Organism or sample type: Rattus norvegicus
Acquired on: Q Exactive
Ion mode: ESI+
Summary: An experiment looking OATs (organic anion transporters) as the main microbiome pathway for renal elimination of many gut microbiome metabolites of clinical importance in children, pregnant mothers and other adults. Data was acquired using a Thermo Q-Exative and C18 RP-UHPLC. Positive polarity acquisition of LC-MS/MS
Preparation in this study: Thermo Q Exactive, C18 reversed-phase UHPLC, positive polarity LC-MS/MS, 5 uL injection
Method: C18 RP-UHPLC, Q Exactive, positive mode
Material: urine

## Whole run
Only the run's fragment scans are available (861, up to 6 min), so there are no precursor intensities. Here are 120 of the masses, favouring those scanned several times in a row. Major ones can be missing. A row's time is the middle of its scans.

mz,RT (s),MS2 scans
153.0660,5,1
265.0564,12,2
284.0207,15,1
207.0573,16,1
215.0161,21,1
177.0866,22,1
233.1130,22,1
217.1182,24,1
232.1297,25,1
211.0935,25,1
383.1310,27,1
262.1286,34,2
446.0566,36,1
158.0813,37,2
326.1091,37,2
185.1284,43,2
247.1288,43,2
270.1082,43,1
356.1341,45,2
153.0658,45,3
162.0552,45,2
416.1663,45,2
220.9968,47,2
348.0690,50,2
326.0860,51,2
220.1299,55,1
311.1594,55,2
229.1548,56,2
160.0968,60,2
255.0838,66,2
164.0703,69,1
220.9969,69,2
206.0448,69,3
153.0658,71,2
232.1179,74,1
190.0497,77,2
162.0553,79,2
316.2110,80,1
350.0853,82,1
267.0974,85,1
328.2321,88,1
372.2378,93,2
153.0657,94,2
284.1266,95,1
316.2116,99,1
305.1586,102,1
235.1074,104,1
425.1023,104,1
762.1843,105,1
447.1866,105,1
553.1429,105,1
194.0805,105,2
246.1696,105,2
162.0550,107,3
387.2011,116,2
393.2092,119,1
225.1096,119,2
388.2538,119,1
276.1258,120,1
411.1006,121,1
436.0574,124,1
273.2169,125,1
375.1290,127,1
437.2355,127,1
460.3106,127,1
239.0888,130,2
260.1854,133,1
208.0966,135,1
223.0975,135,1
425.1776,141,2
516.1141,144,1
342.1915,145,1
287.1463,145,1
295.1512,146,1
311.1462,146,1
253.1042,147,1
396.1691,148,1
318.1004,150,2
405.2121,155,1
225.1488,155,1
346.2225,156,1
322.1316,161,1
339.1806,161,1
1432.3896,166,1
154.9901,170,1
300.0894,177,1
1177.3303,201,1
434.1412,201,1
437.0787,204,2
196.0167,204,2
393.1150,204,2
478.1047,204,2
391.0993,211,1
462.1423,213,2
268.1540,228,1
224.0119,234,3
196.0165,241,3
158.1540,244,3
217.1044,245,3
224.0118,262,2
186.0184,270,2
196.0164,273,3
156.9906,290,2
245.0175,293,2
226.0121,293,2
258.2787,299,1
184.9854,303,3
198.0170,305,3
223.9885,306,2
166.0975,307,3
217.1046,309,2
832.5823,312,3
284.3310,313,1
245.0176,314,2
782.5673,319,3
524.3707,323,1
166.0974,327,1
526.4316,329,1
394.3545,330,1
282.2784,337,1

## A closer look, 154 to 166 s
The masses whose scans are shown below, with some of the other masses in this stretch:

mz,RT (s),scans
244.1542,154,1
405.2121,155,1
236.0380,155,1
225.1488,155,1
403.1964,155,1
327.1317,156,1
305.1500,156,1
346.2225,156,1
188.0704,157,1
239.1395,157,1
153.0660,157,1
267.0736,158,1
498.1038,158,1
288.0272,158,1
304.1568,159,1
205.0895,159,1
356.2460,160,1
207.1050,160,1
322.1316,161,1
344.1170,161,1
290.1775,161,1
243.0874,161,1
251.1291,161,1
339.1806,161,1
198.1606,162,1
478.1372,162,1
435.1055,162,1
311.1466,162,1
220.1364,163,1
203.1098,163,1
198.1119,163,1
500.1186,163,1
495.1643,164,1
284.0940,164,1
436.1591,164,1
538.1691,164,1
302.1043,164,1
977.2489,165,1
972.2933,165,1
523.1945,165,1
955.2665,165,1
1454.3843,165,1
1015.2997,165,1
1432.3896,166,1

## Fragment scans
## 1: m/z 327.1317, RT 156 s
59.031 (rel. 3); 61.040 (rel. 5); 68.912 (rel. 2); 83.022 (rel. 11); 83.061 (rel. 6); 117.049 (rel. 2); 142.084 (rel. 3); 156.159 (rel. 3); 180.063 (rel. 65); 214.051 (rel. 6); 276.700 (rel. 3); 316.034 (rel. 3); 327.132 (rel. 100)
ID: Ion formula probably C16H20N2NaO4+. (p = 0.71). Class: Carboxylic acids and derivatives.
Assigned peaks: m/z 83.061 C4H7N2+ | m/z 142.084 C5H13NNaO2+ | m/z 180.063 C7H11NNaO3+ | m/z 327.132 C16H20N2NaO4+ precursor
Chance of each structure for C16H20N2O4 [M+Na]+: CC(=O)N1CCCC1C(=O)NC(Cc1ccccc1)C(=O)O 0.24 | CC=CC(=O)NC(C)C(=O)NC(Cc1ccccc1)C(=O)O 0.07 | something else 0.69

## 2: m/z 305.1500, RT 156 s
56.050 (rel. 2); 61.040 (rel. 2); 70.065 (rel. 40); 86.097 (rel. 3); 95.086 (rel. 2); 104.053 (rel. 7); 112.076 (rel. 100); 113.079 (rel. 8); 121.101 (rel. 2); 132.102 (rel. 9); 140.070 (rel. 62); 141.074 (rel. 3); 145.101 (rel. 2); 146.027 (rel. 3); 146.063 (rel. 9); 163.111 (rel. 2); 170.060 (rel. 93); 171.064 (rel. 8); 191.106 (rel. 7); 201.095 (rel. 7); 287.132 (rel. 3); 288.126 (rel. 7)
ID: Ion formula probably C16H21N2O4+. Another ion of the same compound would help confirm this. (p = 0.68).
Assigned peaks: m/z 70.065 C4H8N+ | m/z 112.076 C6H10NO+ | m/z 132.102 C6H14NO2+ | m/z 140.070 C7H10NO2+ | m/z 170.060 C11H8NO+ | m/z 191.106 C12H15O2+

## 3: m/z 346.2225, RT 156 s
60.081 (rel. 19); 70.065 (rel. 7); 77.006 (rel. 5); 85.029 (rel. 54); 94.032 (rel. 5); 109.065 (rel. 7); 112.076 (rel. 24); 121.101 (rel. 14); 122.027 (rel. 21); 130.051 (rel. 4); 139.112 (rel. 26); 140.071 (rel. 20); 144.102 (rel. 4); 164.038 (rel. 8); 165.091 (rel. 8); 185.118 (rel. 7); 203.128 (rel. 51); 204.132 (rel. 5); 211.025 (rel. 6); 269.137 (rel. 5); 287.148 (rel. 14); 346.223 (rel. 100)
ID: Level 3: CAR 10:1;O2 | C17H31NO6 | [M+H]+. The places of the oxygens and of any double bond are not determined.
Assigned peaks: m/z 60.081 C3H10N+ | m/z 70.065 C4H8N+ | m/z 85.029 C4H5O2+ | m/z 109.065 C7H9O+ | m/z 112.076 C6H10NO+ | m/z 121.101 C9H13+ | m/z 139.112 C9H15O+ | m/z 140.071 C7H10NO2+ | m/z 144.102 C7H14NO2+ | m/z 165.091 C10H13O2+ | m/z 185.118 C10H17O3+ | m/z 203.128 C10H19O4+ | m/z 287.148 C14H23O6+ (C3H9N lost) | m/z 346.223 C17H32NO6+ precursor

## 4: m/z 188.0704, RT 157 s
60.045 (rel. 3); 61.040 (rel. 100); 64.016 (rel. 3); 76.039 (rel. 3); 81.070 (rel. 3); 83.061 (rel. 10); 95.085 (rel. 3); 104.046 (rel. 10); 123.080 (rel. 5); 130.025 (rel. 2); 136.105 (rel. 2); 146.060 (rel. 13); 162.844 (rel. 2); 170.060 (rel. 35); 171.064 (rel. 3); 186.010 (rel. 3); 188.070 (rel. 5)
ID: Ion formula probably C11H10NO2+. Much of the strong signal is not assigned to this ion.

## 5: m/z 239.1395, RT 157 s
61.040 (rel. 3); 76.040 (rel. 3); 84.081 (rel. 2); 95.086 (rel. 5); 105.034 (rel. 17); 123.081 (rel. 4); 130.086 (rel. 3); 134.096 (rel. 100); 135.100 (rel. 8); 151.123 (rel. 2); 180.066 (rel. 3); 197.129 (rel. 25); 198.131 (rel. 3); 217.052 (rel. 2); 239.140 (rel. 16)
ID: Ion C12H19N2O3+, likely [M+H]+ of C12H18N2O3; structure open. (p = 0.92). Class: Carboxylic acids and derivatives.
Assigned peaks: m/z 95.086 C7H11+ | m/z 105.034 C7H5O+ | m/z 134.096 C9H12N+ | m/z 197.129 C10H17N2O2+ (C2H2O lost) | m/z 239.140 C12H19N2O3+ precursor
Chance of each structure for C12H18N2O3 [M+H]+: CC(=O)NC(CCCCn1cccc1)C(=O)O (in silico) 0.21 | something else 0.79

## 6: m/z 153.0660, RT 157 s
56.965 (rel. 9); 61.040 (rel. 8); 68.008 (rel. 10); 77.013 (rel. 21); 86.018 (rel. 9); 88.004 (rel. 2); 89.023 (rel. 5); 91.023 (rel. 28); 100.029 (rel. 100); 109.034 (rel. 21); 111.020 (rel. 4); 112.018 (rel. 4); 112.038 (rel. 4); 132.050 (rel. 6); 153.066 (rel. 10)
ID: Ion C7H9N2O2+, likely [M+H]+ of C7H8N2O2; structure open. Much of the strong signal is not assigned to this ion.

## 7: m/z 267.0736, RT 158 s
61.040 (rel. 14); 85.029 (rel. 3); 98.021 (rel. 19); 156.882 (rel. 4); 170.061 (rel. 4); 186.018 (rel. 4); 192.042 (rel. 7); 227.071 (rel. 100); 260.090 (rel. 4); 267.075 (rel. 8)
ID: Ion formula probably C13H12N2NaO3+. The call may need more than this one scan. Much of the strong signal is not assigned to this ion.

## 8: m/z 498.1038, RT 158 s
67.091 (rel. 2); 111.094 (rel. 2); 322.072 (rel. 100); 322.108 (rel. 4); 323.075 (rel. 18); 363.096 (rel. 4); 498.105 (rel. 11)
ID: Neutral losses: C6H8O6 to 322.072. Ranked ion formulas (unconfirmed): C24H20NO11+ 0.32. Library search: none.

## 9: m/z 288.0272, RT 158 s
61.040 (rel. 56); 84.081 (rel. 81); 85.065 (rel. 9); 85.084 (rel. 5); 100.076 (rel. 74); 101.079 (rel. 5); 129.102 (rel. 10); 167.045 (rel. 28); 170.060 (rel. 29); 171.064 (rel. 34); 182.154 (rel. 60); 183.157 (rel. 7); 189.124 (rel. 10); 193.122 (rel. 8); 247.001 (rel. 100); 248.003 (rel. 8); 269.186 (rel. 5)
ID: Fragments with one fitting formula: 167.045 C7H7N2O3+, 85.065 C5H9O+, 84.081 C5H10N+. No confident formula. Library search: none.

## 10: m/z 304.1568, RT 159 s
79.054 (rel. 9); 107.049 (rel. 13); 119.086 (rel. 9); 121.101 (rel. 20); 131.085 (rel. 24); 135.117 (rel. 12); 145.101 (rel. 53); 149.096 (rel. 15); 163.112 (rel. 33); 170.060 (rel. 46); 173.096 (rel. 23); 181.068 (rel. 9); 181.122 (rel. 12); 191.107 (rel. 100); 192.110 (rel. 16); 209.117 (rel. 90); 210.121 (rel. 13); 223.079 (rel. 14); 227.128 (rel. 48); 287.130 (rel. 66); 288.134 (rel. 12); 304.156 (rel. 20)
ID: Neutral losses: NH3 to 287.130. Ranked ion formulas (unconfirmed): C14H26NO4S+ 0.69. Assuming C14H26NO4S+: fragment formulas: 287.130 C14H23O4S+, 227.128 C12H19O4+, 223.079 C12H15O2S+, 209.117 C12H17O3+, 191.107 C12H15O2+, 181.122 C11H17O2+, 173.096 C12H13O+, 163.112 C11H15O+, 149.096 C10H13O+, 145.101 C11H13+, 135.117 C10H15+, 131.085 C10H11+, 121.101 C9H13+, 119.086 C9H11+, 107.049 C7H7O+, 79.054 C6H7+. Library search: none.

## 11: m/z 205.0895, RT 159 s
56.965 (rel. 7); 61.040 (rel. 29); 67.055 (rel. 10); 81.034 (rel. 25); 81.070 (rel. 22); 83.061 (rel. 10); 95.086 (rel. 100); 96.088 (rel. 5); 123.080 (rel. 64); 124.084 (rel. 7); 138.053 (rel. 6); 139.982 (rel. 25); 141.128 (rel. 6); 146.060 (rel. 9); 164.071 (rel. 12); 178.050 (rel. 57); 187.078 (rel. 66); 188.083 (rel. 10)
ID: Ion formula probably C9H17O3S+. The call may need more than this one scan. (p = 0.55).
Assigned peaks: m/z 67.055 C5H7+ | m/z 81.034 C5H5O+ | m/z 81.070 C6H9+ | m/z 95.086 C7H11+ | m/z 123.080 C8H11O+ | m/z 141.128 C9H17O+ (O2S lost) | m/z 187.078 C9H15O2S+ (H2O lost)

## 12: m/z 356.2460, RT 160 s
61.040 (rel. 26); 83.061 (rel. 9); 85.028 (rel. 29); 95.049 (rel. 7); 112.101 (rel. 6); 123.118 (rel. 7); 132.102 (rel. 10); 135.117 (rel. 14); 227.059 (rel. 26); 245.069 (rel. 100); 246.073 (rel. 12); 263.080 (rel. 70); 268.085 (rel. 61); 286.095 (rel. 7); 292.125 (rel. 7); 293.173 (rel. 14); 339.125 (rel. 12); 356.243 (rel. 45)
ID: Fragments with one fitting formula: 135.117 C10H15+, 132.102 C6H14NO2+, 95.049 C6H7O+, 85.028 C4H5O2+, 83.061 C4H7N2+. No confident formula. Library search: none.

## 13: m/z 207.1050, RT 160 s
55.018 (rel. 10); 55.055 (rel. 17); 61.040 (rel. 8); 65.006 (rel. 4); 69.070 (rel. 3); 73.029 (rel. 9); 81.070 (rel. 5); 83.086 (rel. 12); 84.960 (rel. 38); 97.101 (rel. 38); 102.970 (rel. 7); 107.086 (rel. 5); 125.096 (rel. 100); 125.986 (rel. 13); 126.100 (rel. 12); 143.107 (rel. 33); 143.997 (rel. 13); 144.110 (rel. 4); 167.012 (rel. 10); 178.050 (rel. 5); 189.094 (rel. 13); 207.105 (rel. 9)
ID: Likely calcium adduct ion: CaC11H19O+. (p = 0.53)

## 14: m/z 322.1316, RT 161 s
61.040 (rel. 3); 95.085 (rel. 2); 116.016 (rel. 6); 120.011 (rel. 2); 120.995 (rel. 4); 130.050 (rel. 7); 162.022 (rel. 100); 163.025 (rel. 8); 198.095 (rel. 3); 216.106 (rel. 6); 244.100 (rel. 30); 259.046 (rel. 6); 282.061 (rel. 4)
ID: Ion formula probably C13H24NO6S+. (p = 0.51).
Assigned peaks: m/z 116.016 C4H6NOS+ | m/z 120.995 C3H5O3S+ | m/z 130.050 C5H8NO3+ | m/z 162.022 C5H8NO3S+ | m/z 216.106 C10H18NO2S+ | m/z 244.100 C11H18NO3S+ (C2H6O3 lost)

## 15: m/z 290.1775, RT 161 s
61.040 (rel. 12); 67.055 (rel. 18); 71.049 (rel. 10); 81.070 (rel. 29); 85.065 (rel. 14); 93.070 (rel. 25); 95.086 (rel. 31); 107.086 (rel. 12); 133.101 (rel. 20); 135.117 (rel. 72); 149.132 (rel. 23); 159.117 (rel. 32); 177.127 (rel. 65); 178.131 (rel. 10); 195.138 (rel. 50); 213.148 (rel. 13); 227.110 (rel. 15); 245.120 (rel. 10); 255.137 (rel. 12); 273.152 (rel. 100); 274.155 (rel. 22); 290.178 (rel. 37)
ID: Neutral losses: NH3 to 273.152. Ranked ion formulas (unconfirmed): C14H28NO3S+ 0.85. The first would be C14H27NO3S as [M+H]+. Assuming C14H28NO3S+: fragment formulas: 273.152 C14H25O3S+, 245.120 C12H21O3S+, 227.110 C12H19O2S+, 213.148 C12H21O3+, 195.138 C12H19O2+, 177.127 C12H17O+, 159.117 C12H15+, 149.132 C11H17+, 135.117 C10H15+, 133.101 C10H13+, 107.086 C8H11+, 95.086 C7H11+, 93.070 C7H9+, 85.065 C5H9O+, 81.070 C6H9+, 71.049 C4H7O+, 67.055 C5H7+. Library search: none.

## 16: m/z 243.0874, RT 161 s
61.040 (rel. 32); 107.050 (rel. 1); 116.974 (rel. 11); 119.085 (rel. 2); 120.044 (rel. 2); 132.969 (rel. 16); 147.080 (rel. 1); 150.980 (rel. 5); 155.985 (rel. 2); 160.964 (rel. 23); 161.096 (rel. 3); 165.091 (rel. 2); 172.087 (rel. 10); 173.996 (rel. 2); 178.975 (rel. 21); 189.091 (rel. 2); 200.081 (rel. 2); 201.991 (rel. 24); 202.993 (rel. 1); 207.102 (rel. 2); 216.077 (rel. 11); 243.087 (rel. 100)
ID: Tentatively lumichrome, Cc1cc2nc3[nH]c(=O)[nH]c(=O)c3nc2cc1C (C12H10N4O2, [M+H]+).

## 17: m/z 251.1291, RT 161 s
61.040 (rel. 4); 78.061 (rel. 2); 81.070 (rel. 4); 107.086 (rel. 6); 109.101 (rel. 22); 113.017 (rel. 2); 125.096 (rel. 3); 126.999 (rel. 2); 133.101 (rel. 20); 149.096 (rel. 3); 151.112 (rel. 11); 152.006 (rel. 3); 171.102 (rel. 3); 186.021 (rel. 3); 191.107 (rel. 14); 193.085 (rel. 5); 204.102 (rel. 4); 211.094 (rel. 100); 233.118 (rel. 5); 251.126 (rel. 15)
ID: Fragments with one fitting formula: 151.112 C10H15O+, 133.101 C10H13+, 109.101 C8H13+, 107.086 C8H11+. No confident formula. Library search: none.

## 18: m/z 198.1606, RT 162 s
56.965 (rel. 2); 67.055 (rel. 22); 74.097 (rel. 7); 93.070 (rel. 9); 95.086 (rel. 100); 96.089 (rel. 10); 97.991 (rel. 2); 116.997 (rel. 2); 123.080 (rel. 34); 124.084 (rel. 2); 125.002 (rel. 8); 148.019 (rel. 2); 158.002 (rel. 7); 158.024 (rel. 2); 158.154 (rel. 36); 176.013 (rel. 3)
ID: Fragments with one fitting formula: 123.080 C8H11O+, 95.086 C7H11+, 93.070 C7H9+, 74.097 C4H12N+, 67.055 C5H7+. Ranked ion formulas (unconfirmed): C10H20N3O+ 0.23. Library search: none.

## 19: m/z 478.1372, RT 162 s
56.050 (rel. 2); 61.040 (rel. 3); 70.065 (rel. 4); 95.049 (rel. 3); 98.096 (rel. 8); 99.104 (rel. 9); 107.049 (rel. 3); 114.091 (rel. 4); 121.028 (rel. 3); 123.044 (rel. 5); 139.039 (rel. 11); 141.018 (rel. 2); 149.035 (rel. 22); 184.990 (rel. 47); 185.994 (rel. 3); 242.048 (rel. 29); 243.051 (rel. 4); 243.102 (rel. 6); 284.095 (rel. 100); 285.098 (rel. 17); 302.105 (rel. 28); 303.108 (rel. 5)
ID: Ion C19H28NO11S+, likely [M+H]+ of C19H27NO11S; structure open. (p = 0.94). Class: Organooxygen compounds.
Assigned peaks: m/z 70.065 C4H8N+ | m/z 98.096 C6H12N+ | m/z 123.044 C7H7O2+ | m/z 139.039 C7H7O3+ | m/z 184.990 C7H5O4S+ | m/z 242.048 C10H12NO4S+ | m/z 243.102 C15H15O3+ | m/z 284.095 C13H18NO4S+ | m/z 302.105 C13H20NO5S+
Chance of each structure for C19H27NO11S [M+H]+: CCCN(CCCOC1OC(C(=O)O)C(O)C(O)C1O)S(=O)(=O)c1ccc(C(=O)O)cc1 (in silico) 0.20 | CCCN(CCCO)S(=O)(=O)c1ccc(C(=O)OC2OC(C(=O)O)C(O)C(O)C2O)cc1 (in silico) 0.03 | something else 0.77

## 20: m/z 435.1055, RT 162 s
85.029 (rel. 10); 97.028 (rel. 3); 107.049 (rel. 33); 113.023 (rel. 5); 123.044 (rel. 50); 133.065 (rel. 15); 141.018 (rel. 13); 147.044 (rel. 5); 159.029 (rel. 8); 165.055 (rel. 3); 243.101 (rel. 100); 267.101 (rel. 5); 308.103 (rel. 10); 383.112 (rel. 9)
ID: Fragments with one fitting formula: 159.029 C6H7O5+, 141.018 C6H5O4+, 123.044 C7H7O2+, 107.049 C7H7O+, 85.029 C4H5O2+. Ranked ion formulas (unconfirmed): C24H19O8+ 0.23. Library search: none.

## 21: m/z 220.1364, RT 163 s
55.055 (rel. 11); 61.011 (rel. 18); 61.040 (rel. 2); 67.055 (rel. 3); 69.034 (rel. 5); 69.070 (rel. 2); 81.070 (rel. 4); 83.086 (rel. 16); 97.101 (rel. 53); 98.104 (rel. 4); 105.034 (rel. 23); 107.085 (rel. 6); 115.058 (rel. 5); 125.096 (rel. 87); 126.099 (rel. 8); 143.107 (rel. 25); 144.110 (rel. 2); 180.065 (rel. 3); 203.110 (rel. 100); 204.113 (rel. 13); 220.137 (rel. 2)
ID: Ion formula C10H22NO2S+; adduct and structure open. (p = 0.96). Class: Lactones.
Assigned peaks: m/z 55.055 C4H7+ | m/z 61.011 C2H5S+ | m/z 69.034 C4H5O+ | m/z 83.086 C6H11+ | m/z 97.101 C7H13+ | m/z 107.085 C8H11+ | m/z 115.058 C6H11S+ | m/z 125.096 C8H13O+ | m/z 143.107 C8H15O2+ (C2H7NS lost) | m/z 203.110 C10H19O2S+ (NH3 lost) | m/z 220.137 C10H22NO2S+ precursor

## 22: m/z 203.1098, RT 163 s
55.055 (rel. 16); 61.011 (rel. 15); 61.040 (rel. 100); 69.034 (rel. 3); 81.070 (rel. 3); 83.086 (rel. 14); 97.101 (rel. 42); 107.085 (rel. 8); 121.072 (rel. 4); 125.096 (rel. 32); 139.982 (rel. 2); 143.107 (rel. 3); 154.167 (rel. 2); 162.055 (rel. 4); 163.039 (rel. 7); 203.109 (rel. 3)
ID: Ion formula C10H19O2S+; adduct and structure open. Another ion of the same compound would help confirm this. (p = 0.94).
Assigned peaks: m/z 55.055 C4H7+ | m/z 61.011 C2H5S+ | m/z 83.086 C6H11+ | m/z 97.101 C7H13+ | m/z 107.085 C8H11+ | m/z 125.096 C8H13O+ (C2H6OS lost) | m/z 203.109 C10H19O2S+ precursor

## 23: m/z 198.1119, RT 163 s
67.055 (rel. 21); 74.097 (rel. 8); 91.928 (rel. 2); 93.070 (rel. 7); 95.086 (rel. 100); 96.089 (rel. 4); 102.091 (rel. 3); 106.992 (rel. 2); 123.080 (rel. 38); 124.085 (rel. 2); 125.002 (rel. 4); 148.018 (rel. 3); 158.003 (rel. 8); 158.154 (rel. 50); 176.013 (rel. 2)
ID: Ion formula C10H16NO3+; adduct and structure open. (p = 1.00). Class: Carboxylic acids and derivatives.
Assigned peaks: m/z 67.055 C5H7+ | m/z 74.097 C4H12N+ | m/z 93.070 C7H9+ | m/z 95.086 C7H11+ | m/z 123.080 C8H11O+ (C2H5NO2 lost)

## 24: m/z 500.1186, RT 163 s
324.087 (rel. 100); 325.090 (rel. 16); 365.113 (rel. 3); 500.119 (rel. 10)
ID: Comes out with scan 19, and the two masses fit one molecule, C19H27NO11S, as [M+H]+ there and [M+Na]+ here. The ion is then C19H27NNaO11S+.
Assigned peaks: m/z 324.087 C13H19NNaO5S+ | m/z 500.119 C19H27NNaO11S+ precursor

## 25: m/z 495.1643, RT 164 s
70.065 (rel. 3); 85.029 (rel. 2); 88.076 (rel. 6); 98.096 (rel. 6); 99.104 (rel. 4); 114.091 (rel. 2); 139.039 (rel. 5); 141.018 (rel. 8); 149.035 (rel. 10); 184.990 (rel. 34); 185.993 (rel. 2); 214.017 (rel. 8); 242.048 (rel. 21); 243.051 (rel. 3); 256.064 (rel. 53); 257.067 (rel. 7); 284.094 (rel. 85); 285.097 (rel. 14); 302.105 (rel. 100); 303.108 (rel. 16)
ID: Comes out with scan 19, and the two masses fit one molecule, C19H27NO11S, as [M+H]+ there and [M+NH4]+ here. So this ion is probably C19H31N2O11S+.
Assigned peaks: m/z 88.076 C4H10NO+ | m/z 98.096 C6H12N+ | m/z 139.039 C7H7O3+ | m/z 141.018 C6H5O4+ | m/z 149.035 C7H5N2O2+ | m/z 184.990 C7H5O4S+ | m/z 214.017 C8H8NO4S+ | m/z 242.048 C10H12NO4S+ | m/z 256.064 C11H14NO4S+ | m/z 284.094 C13H18NO4S+ | m/z 302.105 C13H20NO5S+
Chance of each structure for C19H27NO11S [M+NH4]+: CCCN(CCCOC1OC(C(=O)O)C(O)C(O)C1O)S(=O)(=O)c1ccc(C(=O)O)cc1 (in silico) 0.18 | something else 0.82

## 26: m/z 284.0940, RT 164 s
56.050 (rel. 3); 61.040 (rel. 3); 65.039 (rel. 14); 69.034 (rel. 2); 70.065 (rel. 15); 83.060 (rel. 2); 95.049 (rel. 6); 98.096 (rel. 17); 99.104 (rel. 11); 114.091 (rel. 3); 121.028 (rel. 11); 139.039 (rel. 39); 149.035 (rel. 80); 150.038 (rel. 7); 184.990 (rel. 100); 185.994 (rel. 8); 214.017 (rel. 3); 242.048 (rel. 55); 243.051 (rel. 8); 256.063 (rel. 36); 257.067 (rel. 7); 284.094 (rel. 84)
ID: Ion formula probably C13H18NO4S+. (p = 0.68). Class: Benzene and substituted derivatives.
Assigned peaks: m/z 65.039 C5H5+ | m/z 70.065 C4H8N+ | m/z 95.049 C6H7O+ | m/z 98.096 C6H12N+ | m/z 121.028 C7H5O2+ | m/z 139.039 C7H7O3+ | m/z 184.990 C7H5O4S+ (C6H13N lost) | m/z 242.048 C10H12NO4S+ (C3H6 lost) | m/z 256.063 C11H14NO4S+ (C2H4 lost) | m/z 284.094 C13H18NO4S+ precursor

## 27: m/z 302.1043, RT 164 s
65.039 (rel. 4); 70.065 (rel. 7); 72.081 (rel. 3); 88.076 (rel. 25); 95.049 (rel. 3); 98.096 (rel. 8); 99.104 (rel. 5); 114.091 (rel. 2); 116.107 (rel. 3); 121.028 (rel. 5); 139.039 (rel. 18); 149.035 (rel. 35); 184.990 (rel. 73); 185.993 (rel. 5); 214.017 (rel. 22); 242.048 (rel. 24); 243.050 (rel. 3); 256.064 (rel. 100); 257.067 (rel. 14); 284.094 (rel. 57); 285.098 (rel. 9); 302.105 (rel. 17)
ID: [M+H]+ of C13H19NO5S, probably 4-[3-hydroxypropyl(propyl)sulfamoyl]benzoic acid, CCCN(CCCO)S(=O)(=O)c1ccc(C(=O)O)cc1. (p = 0.77). Class: Benzene and substituted derivatives.
Assigned peaks: m/z 70.065 C4H8N+ | m/z 88.076 C4H10NO+ | m/z 98.096 C6H12N+ | m/z 121.028 C7H5O2+ | m/z 139.039 C7H7O3+ | m/z 184.990 C7H5O4S+ | m/z 214.017 C8H8NO4S+ (C5H12O lost) | m/z 242.048 C10H12NO4S+ (C3H8O lost) | m/z 256.064 C11H14NO4S+ (C2H6O lost) | m/z 284.094 C13H18NO4S+ (H2O lost) | m/z 302.105 C13H20NO5S+ precursor
Chance of each structure for C13H19NO5S [M+H]+: 4-[3-hydroxypropyl(propyl)sulfamoyl]benzoic acid, CCCN(CCCO)S(=O)(=O)c1ccc(C(=O)O)cc1 0.77 | something else 0.23

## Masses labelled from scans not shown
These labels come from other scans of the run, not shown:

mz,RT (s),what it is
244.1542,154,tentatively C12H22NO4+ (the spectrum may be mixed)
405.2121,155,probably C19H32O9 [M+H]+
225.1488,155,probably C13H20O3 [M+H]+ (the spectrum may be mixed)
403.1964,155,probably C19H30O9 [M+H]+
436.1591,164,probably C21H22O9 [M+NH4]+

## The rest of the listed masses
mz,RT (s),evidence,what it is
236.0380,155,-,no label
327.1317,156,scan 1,tentatively C16H20N2NaO4+
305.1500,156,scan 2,tentatively C16H21N2O4+
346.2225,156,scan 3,"CAR 10:1;O2, C17H31NO6 [M+H]+"
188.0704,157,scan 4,tentatively C11H10NO2+ (the spectrum may be mixed)
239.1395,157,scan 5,probably C12H18N2O3 [M+H]+
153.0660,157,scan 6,probably C7H8N2O2 [M+H]+ (the spectrum may be mixed)
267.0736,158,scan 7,tentatively C13H12N2NaO3+ (the spectrum may be mixed)
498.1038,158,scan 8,no label
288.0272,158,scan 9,no label
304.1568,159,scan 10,no label
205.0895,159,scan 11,tentatively C9H17O3S+
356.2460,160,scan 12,no label
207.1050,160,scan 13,probably a calcium adduct ion
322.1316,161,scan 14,tentatively C13H24NO6S+
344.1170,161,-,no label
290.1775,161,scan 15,no label
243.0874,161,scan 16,"tentatively lumichrome, C12H10N4O2 [M+H]+"
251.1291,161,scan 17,no label
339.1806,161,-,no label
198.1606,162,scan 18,no label
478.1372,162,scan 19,probably C19H27NO11S [M+H]+
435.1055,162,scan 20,no label
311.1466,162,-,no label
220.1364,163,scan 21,C10H22NO2S+
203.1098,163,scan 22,probably C10H19O2S+
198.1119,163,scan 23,C10H16NO3+
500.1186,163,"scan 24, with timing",probably [M+Na]+ of the molecule that gives 478.1372 (C19H27NO11S)
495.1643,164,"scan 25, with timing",probably [M+NH4]+ of the molecule that gives 478.1372 (C19H27NO11S)
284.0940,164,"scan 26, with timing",probably [M+H-H2O]+ of the molecule that gives 302.1043 (C13H19NO5S)
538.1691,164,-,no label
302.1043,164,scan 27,"likely 4-[3-hydroxypropyl(propyl)sulfamoyl]benzoic acid, C13H19NO5S [M+H]+"
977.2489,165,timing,probably [2M+Na]+ of the molecule that gives 478.1372 (C19H27NO11S)
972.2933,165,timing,probably [2M+NH4]+ of the molecule that gives 478.1372 (C19H27NO11S)
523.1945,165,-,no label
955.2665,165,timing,probably [2M+H]+ of the molecule that gives 478.1372 (C19H27NO11S)
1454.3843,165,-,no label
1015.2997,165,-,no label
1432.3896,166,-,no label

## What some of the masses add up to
- At 162 s, 6 masses probably come from one molecule, C19H27NO11S: 478.1372 [M+H]+, 500.1186 [M+Na]+, 495.1643 [M+NH4]+, 955.2665 [2M+H]+, 977.2489 [2M+Na]+ and 972.2933 [2M+NH4]+.
- At 164 s, 2 masses probably come from one molecule, likely 4-[3-hydroxypropyl(propyl)sulfamoyl]benzoic acid (C13H19NO5S): 302.1043 [M+H]+ and 284.0940 [M+H-H2O]+.